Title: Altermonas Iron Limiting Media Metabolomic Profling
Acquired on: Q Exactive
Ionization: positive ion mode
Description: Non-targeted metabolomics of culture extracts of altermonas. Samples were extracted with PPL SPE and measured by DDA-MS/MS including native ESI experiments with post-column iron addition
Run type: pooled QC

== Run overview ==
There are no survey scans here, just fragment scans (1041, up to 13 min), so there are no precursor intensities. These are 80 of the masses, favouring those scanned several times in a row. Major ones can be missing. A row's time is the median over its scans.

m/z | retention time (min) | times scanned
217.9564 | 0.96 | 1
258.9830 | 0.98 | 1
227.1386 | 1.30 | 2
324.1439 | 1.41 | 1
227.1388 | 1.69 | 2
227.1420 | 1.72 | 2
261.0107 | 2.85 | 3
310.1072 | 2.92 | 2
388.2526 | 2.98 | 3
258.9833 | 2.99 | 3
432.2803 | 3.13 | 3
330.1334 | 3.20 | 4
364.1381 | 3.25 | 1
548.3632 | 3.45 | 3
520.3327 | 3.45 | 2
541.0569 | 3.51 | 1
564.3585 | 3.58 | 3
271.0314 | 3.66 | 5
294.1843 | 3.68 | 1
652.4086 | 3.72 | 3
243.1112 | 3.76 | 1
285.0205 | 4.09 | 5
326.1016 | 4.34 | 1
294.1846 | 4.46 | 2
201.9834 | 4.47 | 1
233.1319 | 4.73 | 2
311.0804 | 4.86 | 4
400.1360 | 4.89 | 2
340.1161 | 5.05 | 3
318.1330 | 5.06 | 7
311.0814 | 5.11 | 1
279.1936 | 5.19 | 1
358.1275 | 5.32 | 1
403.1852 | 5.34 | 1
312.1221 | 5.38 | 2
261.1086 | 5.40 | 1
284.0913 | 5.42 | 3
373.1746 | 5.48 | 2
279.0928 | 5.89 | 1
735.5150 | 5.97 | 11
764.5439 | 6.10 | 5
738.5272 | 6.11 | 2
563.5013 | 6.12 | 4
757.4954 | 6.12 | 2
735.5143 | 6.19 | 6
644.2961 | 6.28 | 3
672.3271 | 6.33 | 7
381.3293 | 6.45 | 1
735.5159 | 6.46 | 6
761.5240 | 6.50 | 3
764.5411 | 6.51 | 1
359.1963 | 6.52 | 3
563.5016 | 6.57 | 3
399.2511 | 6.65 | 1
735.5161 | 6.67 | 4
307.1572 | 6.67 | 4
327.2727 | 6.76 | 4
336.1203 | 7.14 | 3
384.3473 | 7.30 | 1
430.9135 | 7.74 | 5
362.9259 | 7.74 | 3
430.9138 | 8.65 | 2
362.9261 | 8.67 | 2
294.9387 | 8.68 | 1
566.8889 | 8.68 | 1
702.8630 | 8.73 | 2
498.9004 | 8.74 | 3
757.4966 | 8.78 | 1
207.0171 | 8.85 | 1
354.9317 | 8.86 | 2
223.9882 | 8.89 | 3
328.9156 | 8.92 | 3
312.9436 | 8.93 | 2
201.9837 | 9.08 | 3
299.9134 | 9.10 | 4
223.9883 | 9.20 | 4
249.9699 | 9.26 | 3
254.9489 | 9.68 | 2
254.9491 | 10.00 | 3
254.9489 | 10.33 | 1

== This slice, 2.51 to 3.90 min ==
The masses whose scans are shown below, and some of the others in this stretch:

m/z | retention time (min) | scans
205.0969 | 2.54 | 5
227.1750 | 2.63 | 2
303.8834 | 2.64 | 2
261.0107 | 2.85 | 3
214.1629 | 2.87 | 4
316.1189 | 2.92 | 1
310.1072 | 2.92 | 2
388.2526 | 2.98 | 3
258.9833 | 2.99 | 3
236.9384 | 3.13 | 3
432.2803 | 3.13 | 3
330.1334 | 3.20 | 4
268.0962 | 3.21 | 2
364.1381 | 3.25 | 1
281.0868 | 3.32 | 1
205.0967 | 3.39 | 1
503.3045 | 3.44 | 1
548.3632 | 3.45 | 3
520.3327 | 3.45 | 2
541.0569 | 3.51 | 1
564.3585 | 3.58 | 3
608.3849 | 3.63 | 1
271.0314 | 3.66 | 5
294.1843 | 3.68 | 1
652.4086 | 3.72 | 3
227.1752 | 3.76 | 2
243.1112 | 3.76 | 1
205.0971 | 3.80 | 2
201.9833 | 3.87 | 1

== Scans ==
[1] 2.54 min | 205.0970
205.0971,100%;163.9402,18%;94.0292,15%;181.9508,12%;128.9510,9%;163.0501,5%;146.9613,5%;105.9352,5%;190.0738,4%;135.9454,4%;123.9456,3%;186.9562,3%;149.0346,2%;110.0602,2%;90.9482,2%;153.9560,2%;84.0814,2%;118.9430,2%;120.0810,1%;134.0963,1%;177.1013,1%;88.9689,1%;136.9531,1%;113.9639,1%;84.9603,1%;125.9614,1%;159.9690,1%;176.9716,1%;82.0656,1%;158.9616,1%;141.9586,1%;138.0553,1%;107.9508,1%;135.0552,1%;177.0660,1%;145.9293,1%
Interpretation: Ion formula probably C11H13N2O2+.

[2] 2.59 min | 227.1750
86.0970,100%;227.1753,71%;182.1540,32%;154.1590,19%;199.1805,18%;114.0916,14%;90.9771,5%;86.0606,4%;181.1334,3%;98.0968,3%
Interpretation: Tentatively Cyclo(L-leucyl-leucyl), CC(C)CC1NC(=O)C(CC(C)C)NC1=O or a related isomer (C12H22N2O2, [M+H]+).
Chance of each structure for C12H22N2O2 [M+H]+: 0.49 Cyclo(L-leucyl-leucyl), CC(C)CC1NC(=O)C(CC(C)C)NC1=O; 0.04 Cyclo-(Leu-Ile), CCC(C)C1N=C(O)C(CC(C)C)N=C1O; 0.47 something else
Assigned peaks: 86.0970 C5H12N+; 114.0916 C6H12NO+; 154.1590 C10H20N+; 182.1540 C11H20NO+; 199.1805 C11H23N2O+; 227.1753 C12H23N2O2+ precursor

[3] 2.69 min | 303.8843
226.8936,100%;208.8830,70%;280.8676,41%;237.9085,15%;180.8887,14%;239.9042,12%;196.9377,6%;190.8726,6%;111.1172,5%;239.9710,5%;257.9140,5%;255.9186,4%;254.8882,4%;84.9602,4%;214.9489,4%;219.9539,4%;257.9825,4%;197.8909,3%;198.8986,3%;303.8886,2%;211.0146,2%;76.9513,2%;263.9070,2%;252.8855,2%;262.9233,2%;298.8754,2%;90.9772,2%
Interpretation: Reads as inorganic or metal-containing ion.

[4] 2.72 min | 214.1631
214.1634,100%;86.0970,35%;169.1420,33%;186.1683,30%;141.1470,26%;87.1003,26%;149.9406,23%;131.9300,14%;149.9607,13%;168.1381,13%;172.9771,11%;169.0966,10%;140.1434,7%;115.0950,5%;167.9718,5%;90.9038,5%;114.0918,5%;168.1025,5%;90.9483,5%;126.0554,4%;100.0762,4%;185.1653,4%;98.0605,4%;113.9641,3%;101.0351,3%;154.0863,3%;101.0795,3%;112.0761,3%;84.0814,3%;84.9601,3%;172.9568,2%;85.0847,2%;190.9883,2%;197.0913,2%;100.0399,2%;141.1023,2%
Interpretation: Mass differences fit CO to 186.1683, CH3NO to 169.1420. Low-mass fragments fit 140.1434 C9H18N+, 86.0970 C5H12N+, 84.0814 C5H10N+.

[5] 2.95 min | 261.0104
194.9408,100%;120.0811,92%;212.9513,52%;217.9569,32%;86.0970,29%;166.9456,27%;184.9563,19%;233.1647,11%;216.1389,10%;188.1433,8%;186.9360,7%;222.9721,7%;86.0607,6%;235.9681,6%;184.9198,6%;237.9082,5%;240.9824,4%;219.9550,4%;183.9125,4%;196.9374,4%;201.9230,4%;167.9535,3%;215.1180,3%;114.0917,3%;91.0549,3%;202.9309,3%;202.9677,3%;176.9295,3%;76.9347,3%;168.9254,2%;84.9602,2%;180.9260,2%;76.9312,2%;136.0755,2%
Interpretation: Reads as inorganic or metal-containing ion.

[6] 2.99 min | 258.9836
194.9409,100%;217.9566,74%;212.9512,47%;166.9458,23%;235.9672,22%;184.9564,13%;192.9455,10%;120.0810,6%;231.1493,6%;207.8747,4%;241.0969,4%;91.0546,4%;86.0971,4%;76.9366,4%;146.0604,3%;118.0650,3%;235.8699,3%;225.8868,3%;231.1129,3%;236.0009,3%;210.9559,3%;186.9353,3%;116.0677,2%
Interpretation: Reads as inorganic or metal-containing ion.

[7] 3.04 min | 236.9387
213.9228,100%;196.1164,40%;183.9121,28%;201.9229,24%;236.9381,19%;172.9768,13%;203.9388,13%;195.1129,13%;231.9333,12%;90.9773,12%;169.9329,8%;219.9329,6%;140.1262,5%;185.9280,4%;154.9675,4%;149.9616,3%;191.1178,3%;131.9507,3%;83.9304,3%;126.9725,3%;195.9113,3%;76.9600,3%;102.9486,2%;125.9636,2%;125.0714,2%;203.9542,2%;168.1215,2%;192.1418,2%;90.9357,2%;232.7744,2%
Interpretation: Reads as inorganic or metal-containing ion.

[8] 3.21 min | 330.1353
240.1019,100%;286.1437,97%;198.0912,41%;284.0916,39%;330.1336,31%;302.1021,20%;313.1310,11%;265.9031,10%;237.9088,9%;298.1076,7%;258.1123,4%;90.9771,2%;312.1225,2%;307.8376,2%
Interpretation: C18H20NO5+; most likely C18H19NO5 as [M+H]+. No structure assigned.
Assigned peaks: 198.0912 C13H12NO+; 240.1019 C15H14NO2+; 258.1123 C15H16NO3+; 284.0916 C16H14NO4+; 286.1437 C17H20NO3+; 298.1076 C17H16NO4+; 302.1021 C16H16NO5+; 313.1310 C18H19NO4+•; 330.1336 C18H20NO5+ precursor

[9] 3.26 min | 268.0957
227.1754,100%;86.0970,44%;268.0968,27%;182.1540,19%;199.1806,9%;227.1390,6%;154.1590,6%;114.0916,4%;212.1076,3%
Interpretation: Low-mass fragments fit 86.0970 C5H12N+.

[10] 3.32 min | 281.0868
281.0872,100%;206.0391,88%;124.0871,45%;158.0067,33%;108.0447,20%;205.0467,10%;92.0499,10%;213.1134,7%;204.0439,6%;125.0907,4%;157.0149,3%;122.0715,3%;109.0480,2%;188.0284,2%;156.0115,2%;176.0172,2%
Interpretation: Low-mass fragments fit 124.0871 C6H10N3+, 108.0447 C6H6NO+, 92.0499 C6H6N+.

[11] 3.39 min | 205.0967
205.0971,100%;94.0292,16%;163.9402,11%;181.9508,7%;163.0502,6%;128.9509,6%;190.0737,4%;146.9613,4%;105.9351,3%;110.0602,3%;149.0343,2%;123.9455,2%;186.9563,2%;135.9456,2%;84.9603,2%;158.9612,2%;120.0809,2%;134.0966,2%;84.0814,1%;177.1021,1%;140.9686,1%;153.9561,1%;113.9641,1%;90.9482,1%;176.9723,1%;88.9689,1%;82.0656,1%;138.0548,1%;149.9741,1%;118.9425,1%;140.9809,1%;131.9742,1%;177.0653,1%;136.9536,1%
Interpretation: Ion formula probably C11H13N2O2+.

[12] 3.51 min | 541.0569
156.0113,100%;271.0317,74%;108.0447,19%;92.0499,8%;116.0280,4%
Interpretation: Possibly a dimer of the ion at 271.0317. Low-mass fragments fit 108.0447 C6H6NO+, 92.0499 C6H6N+.

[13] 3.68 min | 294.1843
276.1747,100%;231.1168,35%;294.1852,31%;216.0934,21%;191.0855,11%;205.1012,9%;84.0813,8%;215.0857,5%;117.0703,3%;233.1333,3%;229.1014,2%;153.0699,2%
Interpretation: Likely E-10-Hydroxyamitriptyline, CN(C)CCC=C1c2ccccc2CC(O)c2ccccc21 (C20H23NO, [M+H]+).
Chance of each structure for C20H23NO [M+H]+: 0.71 E-10-Hydroxyamitriptyline, CN(C)CCC=C1c2ccccc2CC(O)c2ccccc21; 0.05 CN(C)CCCC1(O)c2ccccc2C=Cc2ccccc21; 0.24 something else
Assigned peaks: 84.0813 C5H10N+; 191.0855 C15H11+; 205.1012 C16H13+; 216.0934 C17H12+•; 231.1168 C18H15+; 276.1747 C20H22N+; 294.1852 C20H24NO+ precursor

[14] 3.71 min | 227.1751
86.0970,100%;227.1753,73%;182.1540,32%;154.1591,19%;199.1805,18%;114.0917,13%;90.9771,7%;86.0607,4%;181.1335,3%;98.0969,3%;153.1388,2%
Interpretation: Tentatively Cyclo(L-leucyl-leucyl), CC(C)CC1NC(=O)C(CC(C)C)NC1=O or a related isomer (C12H22N2O2, [M+H]+).
Chance of each structure for C12H22N2O2 [M+H]+: 0.49 Cyclo(L-leucyl-leucyl), CC(C)CC1NC(=O)C(CC(C)C)NC1=O; 0.04 Cyclo-(Leu-Ile), CCC(C)C1N=C(O)C(CC(C)C)N=C1O; 0.47 something else
Assigned peaks: 86.0607 C4H8NO+; 86.0970 C5H12N+; 114.0917 C6H12NO+; 154.1591 C10H20N+; 182.1540 C11H20NO+; 199.1805 C11H23N2O+; 227.1753 C12H23N2O2+ precursor

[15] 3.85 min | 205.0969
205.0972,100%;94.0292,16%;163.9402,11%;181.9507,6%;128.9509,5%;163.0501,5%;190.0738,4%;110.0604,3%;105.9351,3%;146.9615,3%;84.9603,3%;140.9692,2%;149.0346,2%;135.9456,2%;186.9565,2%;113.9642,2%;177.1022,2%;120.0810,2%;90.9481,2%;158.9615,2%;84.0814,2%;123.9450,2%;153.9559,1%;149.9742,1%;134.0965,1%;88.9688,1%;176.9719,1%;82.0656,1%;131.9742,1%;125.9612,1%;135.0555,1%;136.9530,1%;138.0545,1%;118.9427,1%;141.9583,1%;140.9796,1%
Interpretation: Ion formula probably C11H13N2O2+.

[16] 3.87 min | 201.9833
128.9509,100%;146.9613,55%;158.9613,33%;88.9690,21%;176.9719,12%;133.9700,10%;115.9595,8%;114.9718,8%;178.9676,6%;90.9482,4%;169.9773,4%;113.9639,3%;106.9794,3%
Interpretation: Reads as inorganic or metal-containing ion.

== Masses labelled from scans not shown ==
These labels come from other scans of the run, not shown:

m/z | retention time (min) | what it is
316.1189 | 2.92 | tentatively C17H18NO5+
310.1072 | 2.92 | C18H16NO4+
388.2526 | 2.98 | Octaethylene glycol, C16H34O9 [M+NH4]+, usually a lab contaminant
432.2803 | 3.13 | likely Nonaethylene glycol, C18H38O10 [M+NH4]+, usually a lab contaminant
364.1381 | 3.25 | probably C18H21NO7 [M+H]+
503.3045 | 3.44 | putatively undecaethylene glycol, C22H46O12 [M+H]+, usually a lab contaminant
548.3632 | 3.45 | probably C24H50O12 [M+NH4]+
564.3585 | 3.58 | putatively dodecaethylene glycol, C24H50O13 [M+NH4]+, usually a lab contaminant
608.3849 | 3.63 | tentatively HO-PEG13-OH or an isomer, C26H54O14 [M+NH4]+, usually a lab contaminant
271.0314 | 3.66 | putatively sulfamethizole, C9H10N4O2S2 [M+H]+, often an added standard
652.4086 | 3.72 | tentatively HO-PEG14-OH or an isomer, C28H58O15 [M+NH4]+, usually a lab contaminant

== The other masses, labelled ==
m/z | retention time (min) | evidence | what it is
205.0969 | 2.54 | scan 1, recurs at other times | tentatively C11H13N2O2+ (perhaps background, or a peak's tail)
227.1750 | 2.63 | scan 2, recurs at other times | tentatively Cyclo(L-leucyl-leucyl) or an isomer, C12H22N2O2 [M+H]+ (perhaps background, or a peak's tail)
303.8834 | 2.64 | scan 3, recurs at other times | probably an inorganic or metal-containing ion (perhaps background, or a peak's tail)
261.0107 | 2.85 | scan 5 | probably an inorganic or metal-containing ion
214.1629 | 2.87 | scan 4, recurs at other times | unassigned (perhaps background, or a peak's tail)
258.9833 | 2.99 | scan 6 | probably an inorganic or metal-containing ion
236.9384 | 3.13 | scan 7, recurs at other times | probably an inorganic or metal-containing ion (perhaps background, or a peak's tail)
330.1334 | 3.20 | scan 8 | probably C18H19NO5 [M+H]+
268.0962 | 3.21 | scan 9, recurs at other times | unassigned (perhaps background, or a peak's tail)
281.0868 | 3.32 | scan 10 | unassigned
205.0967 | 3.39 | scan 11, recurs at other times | tentatively C11H13N2O2+ (perhaps background, or a peak's tail)
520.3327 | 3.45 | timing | probably [M+NH4]+ of the molecule that gives 503.3045 (putatively undecaethylene glycol), usually a lab contaminant
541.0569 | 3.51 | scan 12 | unassigned
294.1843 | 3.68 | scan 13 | likely E-10-Hydroxyamitriptyline, C20H23NO [M+H]+
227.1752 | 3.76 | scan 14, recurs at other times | tentatively Cyclo(L-leucyl-leucyl) or an isomer, C12H22N2O2 [M+H]+ (perhaps background, or a peak's tail)
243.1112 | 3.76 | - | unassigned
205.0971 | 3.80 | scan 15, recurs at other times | tentatively C11H13N2O2+ (perhaps background, or a peak's tail)
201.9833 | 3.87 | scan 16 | probably an inorganic or metal-containing ion

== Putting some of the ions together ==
- At 3.44 min, 2 masses probably come from one molecule, putatively undecaethylene glycol (C22H46O12), usually a lab contaminant: 503.3045 [M+H]+ and 520.3327 [M+NH4]+.